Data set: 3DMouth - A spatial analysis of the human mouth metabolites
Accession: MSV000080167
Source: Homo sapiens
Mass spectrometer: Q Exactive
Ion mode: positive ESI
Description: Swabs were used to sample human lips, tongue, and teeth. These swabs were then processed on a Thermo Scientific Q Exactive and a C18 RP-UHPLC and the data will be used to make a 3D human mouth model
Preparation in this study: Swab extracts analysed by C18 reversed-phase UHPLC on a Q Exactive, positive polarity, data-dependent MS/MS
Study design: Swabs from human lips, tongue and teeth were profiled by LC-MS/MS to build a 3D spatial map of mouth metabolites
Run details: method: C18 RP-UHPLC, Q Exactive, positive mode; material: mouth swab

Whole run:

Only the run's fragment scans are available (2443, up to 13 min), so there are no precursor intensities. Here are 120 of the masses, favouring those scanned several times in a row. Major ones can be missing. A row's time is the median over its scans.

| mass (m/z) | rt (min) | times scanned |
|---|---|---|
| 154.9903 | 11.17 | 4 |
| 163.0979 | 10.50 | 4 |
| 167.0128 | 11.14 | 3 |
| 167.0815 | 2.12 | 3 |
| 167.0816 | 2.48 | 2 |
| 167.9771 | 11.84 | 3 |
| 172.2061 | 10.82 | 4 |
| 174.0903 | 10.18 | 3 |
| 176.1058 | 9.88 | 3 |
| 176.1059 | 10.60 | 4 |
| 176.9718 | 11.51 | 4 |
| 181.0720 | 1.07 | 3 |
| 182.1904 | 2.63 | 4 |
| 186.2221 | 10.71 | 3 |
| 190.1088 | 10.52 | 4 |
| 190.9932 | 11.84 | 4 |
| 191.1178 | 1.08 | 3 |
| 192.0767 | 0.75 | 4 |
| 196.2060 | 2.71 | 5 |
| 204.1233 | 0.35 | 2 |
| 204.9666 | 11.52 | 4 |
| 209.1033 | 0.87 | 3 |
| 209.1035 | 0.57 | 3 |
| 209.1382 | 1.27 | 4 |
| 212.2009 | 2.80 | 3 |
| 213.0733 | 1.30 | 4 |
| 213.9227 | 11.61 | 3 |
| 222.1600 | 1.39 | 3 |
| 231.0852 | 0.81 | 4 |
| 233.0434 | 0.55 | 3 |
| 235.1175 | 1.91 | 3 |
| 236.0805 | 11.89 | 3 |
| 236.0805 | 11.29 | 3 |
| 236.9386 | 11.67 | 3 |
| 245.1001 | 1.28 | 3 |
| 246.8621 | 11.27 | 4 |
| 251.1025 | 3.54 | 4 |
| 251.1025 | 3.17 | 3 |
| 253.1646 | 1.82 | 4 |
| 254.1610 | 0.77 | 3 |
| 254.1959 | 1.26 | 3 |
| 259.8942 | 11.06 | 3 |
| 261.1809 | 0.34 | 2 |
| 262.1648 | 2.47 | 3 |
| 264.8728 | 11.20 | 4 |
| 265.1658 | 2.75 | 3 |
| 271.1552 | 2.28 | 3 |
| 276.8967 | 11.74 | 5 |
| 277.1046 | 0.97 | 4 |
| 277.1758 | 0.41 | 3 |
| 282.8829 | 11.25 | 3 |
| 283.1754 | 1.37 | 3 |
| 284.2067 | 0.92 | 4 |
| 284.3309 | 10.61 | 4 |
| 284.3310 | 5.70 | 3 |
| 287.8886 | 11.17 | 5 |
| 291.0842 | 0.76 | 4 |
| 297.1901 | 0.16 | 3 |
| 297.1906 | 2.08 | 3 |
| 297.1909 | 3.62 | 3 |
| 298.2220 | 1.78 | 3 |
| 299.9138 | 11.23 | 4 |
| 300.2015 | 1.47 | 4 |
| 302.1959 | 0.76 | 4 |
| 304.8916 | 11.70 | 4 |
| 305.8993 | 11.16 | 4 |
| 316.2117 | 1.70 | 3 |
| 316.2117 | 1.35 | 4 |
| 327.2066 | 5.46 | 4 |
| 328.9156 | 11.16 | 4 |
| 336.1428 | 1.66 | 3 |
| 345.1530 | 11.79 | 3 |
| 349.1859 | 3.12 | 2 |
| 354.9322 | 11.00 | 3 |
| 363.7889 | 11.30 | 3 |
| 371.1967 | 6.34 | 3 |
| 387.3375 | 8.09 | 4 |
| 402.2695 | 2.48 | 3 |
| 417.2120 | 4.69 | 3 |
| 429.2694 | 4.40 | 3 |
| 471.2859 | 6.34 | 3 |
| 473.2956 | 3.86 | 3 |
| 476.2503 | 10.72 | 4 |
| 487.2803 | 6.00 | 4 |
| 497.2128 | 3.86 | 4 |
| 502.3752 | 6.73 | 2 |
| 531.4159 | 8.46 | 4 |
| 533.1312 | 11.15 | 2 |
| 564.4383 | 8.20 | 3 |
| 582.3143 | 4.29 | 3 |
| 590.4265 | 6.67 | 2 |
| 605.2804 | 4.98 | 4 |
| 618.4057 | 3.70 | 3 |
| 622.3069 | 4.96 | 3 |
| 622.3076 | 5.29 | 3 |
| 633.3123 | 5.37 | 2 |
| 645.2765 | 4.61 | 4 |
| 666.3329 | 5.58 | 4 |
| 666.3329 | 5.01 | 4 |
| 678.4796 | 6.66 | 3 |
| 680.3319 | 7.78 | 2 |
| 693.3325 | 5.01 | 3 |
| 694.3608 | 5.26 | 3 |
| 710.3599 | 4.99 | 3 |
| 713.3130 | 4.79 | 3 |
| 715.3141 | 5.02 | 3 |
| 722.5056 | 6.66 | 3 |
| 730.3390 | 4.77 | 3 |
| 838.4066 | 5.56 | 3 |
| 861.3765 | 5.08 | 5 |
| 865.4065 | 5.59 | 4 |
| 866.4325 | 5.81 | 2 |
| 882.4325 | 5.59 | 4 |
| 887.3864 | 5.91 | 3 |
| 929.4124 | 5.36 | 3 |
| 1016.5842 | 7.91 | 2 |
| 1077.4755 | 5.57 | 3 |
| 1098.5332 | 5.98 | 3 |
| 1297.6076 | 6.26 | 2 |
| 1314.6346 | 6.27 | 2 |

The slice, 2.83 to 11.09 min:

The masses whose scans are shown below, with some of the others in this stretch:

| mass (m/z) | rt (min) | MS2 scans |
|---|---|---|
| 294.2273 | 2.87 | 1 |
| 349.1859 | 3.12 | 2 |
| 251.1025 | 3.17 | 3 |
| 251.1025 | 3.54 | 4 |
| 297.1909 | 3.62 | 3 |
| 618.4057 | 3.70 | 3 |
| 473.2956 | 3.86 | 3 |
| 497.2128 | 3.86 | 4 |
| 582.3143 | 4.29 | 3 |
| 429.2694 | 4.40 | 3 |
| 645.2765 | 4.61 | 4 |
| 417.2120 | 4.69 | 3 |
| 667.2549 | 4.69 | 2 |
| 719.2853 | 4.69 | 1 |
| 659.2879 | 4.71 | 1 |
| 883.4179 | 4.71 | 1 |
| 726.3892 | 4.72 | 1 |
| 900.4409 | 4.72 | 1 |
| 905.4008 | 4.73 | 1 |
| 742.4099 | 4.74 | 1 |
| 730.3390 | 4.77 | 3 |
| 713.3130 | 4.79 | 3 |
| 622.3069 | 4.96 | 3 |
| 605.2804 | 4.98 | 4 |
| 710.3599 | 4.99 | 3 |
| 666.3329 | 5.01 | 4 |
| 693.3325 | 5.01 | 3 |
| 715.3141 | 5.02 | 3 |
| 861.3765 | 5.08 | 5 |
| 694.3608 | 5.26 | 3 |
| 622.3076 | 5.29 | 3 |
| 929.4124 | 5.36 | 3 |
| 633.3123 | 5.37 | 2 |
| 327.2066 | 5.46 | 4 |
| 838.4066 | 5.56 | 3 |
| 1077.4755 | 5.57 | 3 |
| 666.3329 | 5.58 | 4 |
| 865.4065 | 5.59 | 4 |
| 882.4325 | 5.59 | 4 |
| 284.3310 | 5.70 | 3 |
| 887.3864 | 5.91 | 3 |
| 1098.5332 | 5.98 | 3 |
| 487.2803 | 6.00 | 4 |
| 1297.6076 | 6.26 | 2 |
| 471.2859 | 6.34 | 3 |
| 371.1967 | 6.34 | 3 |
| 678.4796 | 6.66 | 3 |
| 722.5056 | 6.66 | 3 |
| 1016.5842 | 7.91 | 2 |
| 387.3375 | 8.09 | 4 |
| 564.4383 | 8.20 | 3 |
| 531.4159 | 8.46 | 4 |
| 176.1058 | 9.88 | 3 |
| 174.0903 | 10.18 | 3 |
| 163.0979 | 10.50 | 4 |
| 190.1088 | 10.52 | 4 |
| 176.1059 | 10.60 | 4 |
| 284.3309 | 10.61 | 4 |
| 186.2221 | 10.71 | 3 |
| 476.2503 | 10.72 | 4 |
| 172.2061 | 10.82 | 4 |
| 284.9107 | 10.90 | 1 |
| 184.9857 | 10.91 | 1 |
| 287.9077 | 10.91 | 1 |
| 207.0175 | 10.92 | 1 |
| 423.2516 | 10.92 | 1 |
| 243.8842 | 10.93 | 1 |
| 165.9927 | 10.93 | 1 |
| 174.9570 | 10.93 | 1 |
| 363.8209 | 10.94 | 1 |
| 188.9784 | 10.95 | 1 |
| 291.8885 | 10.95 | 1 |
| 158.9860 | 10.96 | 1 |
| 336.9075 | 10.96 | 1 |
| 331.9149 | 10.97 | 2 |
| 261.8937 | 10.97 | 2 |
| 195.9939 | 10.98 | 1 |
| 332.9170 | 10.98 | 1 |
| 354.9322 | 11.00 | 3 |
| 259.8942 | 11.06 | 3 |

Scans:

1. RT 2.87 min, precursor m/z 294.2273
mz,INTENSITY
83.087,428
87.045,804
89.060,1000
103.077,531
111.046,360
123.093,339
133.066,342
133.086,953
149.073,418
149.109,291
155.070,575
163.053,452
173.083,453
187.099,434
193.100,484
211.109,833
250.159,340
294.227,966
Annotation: C14H32NO5+; most likely C14H28O5 as [M+NH4]+. No structure assigned.

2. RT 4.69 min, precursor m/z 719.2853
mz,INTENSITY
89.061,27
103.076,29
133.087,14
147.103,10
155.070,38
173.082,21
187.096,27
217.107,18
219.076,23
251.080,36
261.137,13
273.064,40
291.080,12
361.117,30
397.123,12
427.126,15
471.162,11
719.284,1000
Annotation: Best ion formula, uncertain: C31H52KO16+. This ion alone may not settle the call.
Assigned peaks: 89.061 C4H9O2+; 103.076 C5H11O2+; 147.103 C7H15O3+; 187.096 C9H15O4+; 217.107 C10H17O5+; 219.076 C11H16KO2+; 261.137 C12H21O6+; 273.064 C11H13O8+; 361.117 C15H21O10+; 471.162 C20H32KO10+; 719.284 C31H52KO16+ precursor

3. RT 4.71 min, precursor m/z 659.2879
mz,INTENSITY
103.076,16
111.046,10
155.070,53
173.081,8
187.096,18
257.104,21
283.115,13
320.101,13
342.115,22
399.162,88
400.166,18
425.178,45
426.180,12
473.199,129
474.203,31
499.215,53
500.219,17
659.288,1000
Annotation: Best ion formula, uncertain: C29H48NaO15+.
Assigned peaks: 103.076 C5H11O2+; 111.046 C6H7O2+; 257.104 C12H17O6+; 659.288 C29H48NaO15+ precursor

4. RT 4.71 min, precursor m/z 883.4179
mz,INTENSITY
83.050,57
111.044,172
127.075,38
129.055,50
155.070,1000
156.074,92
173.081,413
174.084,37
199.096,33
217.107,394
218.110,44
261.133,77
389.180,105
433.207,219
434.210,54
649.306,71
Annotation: Best ion formula, uncertain: C40H67O21+.
Assigned peaks: 83.050 C5H7O+; 111.044 C6H7O2+; 129.055 C6H9O3+; 217.107 C10H17O5+; 261.133 C12H21O6+; 649.306 C30H49O15+

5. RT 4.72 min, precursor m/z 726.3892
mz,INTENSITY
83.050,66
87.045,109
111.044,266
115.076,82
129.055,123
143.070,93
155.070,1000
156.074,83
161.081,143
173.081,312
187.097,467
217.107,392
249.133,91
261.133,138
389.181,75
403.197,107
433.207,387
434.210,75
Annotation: Small ions: 87.045 C4H7O2+. Formula: undetermined. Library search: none.

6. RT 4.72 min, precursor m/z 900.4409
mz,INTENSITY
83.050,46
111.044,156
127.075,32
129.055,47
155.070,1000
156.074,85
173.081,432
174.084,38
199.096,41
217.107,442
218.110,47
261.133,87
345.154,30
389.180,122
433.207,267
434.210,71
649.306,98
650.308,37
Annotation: C40H70NO21+; most likely C40H66O21 as [M+NH4]+. No structure assigned.
Assigned peaks: 83.050 C5H7O+; 111.044 C6H7O2+; 129.055 C6H9O3+; 199.096 C10H15O4+; 217.107 C10H17O5+; 261.133 C12H21O6+; 649.306 C30H49O15+

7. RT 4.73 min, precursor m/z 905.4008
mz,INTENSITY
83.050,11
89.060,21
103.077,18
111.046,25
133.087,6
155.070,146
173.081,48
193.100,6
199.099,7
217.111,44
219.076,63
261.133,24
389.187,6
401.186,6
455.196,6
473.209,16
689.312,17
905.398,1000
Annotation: Appears at about the same time as scan 6, and together they fit one molecule, C40H66O21, as [M+NH4]+ there and [M+Na]+ here. That would make the ion C40H66NaO21+.
Assigned peaks: 83.050 C5H7O+; 89.060 C4H9O2+; 103.077 C5H11O2+; 111.046 C6H7O2+; 199.099 C10H15O4+; 219.076 C14H12NaO+; 689.312 C25H53O21+; 905.398 C40H66NaO21+ precursor

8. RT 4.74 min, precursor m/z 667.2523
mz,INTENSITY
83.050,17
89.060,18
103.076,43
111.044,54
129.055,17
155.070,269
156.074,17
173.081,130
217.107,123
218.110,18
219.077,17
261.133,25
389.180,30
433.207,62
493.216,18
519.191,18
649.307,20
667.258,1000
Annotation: Small ions: 89.060 C4H9O2+. Tentative formulas, best first: C39H39O10+, score 0.25. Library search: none.

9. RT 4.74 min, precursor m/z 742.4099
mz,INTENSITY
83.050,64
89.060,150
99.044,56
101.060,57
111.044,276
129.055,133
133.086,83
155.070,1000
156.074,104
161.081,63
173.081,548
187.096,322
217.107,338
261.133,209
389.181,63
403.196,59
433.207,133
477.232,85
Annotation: Small ions: 89.060 C4H9O2+. Formula: undetermined. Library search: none.

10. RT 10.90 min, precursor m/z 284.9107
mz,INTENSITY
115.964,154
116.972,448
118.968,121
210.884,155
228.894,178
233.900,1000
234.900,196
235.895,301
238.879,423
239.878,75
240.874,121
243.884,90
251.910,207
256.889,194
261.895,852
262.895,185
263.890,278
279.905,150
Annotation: Likely inorganic or metal-containing ion.

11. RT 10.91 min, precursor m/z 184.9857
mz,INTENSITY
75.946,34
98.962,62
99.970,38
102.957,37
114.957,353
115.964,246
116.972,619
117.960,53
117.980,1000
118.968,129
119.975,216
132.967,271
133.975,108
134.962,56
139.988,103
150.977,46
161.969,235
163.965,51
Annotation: Likely inorganic or metal-containing ion.

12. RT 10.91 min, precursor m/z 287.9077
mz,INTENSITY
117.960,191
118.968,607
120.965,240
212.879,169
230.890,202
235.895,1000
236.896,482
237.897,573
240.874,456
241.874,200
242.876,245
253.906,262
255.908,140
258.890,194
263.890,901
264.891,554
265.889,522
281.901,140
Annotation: Likely inorganic or metal-containing ion.

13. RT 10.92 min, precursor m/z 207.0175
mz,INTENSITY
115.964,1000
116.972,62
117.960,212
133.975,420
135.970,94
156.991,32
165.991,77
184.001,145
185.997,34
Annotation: Likely inorganic or metal-containing ion.

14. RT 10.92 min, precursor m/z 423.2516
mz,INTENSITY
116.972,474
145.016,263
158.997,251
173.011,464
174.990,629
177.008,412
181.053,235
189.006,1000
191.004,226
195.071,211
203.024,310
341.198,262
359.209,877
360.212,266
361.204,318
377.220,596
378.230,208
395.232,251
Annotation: Neutral losses: CH3NO to 378.230. Formula: undetermined. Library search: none.

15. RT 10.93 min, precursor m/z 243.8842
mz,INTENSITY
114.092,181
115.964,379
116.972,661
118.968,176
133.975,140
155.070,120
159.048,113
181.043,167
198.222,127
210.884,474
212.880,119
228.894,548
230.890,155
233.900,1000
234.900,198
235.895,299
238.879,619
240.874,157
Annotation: Likely inorganic or metal-containing ion.

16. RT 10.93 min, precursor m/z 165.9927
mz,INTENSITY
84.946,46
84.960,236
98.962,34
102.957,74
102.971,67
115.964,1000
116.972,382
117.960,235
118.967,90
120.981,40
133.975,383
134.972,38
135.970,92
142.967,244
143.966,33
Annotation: Likely inorganic or metal-containing ion.

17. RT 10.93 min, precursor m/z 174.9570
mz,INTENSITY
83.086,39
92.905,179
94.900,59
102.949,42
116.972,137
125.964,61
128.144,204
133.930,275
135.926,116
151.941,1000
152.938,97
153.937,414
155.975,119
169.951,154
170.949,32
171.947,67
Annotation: Likely inorganic or metal-containing ion.

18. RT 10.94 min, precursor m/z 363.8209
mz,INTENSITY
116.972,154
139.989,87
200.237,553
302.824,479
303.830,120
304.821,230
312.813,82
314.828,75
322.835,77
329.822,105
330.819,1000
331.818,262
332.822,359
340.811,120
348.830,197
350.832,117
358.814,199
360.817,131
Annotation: Likely inorganic or metal-containing ion.

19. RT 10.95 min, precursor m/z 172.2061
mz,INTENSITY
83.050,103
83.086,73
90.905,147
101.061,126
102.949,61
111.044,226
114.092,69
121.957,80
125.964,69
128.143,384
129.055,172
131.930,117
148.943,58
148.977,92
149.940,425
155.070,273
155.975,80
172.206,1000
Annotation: C11H26N+; most likely C11H25N as [M+H]+. No structure assigned. Some main peaks are unassigned, so the spectrum may be mixed.

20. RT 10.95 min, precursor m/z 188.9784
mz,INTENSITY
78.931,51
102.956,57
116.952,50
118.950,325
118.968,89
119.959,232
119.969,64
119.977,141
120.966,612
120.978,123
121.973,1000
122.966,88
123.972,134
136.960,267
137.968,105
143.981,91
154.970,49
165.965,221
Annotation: Likely inorganic or metal-containing ion.

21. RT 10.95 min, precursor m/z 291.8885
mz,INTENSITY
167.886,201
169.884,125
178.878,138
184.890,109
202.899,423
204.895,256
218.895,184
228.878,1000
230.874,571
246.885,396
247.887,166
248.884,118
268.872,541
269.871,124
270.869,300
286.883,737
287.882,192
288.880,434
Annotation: Likely inorganic or metal-containing ion.

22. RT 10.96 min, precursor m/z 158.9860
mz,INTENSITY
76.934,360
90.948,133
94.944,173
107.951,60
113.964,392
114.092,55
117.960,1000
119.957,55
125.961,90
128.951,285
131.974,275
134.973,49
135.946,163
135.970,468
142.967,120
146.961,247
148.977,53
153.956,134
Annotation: Likely inorganic or metal-containing ion.

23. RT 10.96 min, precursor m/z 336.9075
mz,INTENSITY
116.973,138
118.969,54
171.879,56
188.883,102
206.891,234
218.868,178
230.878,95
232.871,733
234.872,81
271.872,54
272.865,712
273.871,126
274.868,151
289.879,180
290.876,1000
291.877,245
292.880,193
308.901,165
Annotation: Likely inorganic or metal-containing ion.

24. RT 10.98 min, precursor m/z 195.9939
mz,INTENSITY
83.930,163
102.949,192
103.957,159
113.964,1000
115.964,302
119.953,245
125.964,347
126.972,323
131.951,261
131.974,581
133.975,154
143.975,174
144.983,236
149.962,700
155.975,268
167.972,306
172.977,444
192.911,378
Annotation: Likely inorganic or metal-containing ion.

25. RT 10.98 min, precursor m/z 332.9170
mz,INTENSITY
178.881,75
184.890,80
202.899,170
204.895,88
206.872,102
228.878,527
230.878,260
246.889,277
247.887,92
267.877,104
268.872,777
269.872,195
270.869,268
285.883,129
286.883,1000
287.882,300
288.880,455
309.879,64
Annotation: Likely inorganic or metal-containing ion.

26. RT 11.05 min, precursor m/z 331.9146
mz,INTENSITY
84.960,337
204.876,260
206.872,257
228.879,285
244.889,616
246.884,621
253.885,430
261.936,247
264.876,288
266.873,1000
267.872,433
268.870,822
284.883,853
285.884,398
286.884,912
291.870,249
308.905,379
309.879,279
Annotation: Likely inorganic or metal-containing ion.

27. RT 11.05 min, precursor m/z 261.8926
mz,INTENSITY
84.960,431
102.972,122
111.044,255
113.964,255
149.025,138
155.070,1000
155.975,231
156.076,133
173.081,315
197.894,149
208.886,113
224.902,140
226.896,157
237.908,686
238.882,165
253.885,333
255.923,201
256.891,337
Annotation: Likely inorganic or metal-containing ion.

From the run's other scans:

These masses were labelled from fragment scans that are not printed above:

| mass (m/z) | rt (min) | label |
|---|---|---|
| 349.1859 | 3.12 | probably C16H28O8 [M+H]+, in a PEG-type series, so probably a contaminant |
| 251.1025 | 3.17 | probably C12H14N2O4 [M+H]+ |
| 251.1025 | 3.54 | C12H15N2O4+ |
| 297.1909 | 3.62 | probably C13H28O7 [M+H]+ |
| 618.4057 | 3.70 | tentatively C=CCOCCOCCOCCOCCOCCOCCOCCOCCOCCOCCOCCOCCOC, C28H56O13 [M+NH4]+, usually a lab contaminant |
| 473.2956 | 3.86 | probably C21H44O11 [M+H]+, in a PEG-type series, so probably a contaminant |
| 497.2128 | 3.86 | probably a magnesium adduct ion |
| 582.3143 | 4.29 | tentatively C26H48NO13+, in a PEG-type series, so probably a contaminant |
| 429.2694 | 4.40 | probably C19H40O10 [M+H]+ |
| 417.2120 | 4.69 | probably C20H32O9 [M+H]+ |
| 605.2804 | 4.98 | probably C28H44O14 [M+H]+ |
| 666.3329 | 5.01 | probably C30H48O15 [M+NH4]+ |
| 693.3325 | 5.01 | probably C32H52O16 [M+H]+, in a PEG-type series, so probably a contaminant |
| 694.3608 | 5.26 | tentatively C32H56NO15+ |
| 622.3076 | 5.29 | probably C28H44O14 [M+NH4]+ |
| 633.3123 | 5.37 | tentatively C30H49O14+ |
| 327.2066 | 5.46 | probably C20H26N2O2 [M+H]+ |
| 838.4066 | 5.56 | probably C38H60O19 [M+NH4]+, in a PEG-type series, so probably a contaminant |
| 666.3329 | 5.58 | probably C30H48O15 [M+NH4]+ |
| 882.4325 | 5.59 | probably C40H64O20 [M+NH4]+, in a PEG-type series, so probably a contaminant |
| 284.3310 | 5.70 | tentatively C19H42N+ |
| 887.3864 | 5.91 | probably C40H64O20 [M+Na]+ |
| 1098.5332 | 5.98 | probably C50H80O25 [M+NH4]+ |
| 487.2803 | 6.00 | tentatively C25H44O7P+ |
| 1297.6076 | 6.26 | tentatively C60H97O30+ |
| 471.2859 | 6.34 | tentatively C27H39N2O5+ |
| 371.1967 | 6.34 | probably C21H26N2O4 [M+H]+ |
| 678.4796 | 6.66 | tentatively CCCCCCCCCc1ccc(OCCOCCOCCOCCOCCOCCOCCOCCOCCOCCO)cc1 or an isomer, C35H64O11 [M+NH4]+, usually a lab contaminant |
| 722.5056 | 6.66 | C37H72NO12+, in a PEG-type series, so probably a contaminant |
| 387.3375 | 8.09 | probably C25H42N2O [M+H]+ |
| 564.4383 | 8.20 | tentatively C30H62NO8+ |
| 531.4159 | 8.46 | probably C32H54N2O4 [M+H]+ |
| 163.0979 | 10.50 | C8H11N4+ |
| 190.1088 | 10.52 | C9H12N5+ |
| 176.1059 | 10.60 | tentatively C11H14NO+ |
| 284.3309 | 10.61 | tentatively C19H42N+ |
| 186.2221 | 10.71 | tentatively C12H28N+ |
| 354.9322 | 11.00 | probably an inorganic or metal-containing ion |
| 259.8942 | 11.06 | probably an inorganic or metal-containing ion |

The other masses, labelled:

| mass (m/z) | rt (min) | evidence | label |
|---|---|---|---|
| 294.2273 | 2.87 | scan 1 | probably C14H28O5 [M+NH4]+, in a PEG-type series, so probably a contaminant |
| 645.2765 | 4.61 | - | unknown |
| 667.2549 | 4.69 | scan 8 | unknown |
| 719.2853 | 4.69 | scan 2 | tentatively C31H52KO16+ |
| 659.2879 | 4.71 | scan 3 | tentatively C29H48NaO15+ |
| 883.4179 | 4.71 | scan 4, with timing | probably [M+H]+ of the molecule that gives 900.4409 (C40H66O21) |
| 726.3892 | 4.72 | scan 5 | unknown |
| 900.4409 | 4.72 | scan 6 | probably C40H66O21 [M+NH4]+ |
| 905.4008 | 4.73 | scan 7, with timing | probably [M+Na]+ of the molecule that gives 900.4409 (C40H66O21) |
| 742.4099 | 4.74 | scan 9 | unknown |
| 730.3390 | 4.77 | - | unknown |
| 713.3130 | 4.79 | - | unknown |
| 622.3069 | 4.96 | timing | probably [M+NH4]+ of the molecule that gives 605.2804 (C28H44O14) |
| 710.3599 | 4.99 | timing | probably [M+NH4]+ of the molecule that gives 693.3325 (C32H52O16), in a PEG-type series, so probably a contaminant |
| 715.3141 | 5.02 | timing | probably [M+Na]+ of the molecule that gives 693.3325 (C32H52O16), in a PEG-type series, so probably a contaminant |
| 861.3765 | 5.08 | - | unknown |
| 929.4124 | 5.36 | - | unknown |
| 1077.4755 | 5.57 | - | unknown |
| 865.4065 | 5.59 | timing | probably [M+H]+ of the molecule that gives 882.4325 (C40H64O20), in a PEG-type series, so probably a contaminant |
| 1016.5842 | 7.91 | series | probably a PEG-type polymer or detergent, in a series with steps of C2H4O |
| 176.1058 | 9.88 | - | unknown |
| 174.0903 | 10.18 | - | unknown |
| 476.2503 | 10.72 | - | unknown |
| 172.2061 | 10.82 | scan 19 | probably C11H25N [M+H]+ (the spectrum may be mixed) |
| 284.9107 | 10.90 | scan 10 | probably an inorganic or metal-containing ion |
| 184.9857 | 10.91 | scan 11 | probably an inorganic or metal-containing ion |
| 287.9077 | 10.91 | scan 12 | probably an inorganic or metal-containing ion |
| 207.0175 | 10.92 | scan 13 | probably an inorganic or metal-containing ion |
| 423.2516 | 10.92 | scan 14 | unknown |
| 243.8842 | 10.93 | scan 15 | probably an inorganic or metal-containing ion |
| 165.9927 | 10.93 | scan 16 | probably an inorganic or metal-containing ion |
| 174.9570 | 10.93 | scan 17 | probably an inorganic or metal-containing ion |
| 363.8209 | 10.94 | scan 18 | probably an inorganic or metal-containing ion |
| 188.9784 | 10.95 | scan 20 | probably an inorganic or metal-containing ion |
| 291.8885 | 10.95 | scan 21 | probably an inorganic or metal-containing ion |
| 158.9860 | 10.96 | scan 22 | probably an inorganic or metal-containing ion |
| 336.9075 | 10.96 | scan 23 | probably an inorganic or metal-containing ion |
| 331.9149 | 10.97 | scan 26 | probably an inorganic or metal-containing ion |
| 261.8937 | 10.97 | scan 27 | probably an inorganic or metal-containing ion |
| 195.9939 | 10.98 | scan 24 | probably an inorganic or metal-containing ion |
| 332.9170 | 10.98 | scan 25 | probably an inorganic or metal-containing ion |

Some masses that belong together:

- At 4.72 min, 3 masses probably come from one molecule, C40H66O21: 900.4409 [M+NH4]+, 883.4179 [M+H]+ and 905.4008 [M+Na]+.
- At 4.98 min, 2 masses probably come from one molecule, C28H44O14: 605.2804 [M+H]+ and 622.3069 [M+NH4]+.
- At 5.01 min, 3 masses probably come from one molecule, C32H52O16, in a PEG-type series, so probably a contaminant: 693.3325 [M+H]+, 715.3141 [M+Na]+ and 710.3599 [M+NH4]+.
- At 5.59 min, 2 masses probably come from one molecule, C40H64O20, in a PEG-type series, so probably a contaminant: 882.4325 [M+NH4]+ and 865.4065 [M+H]+.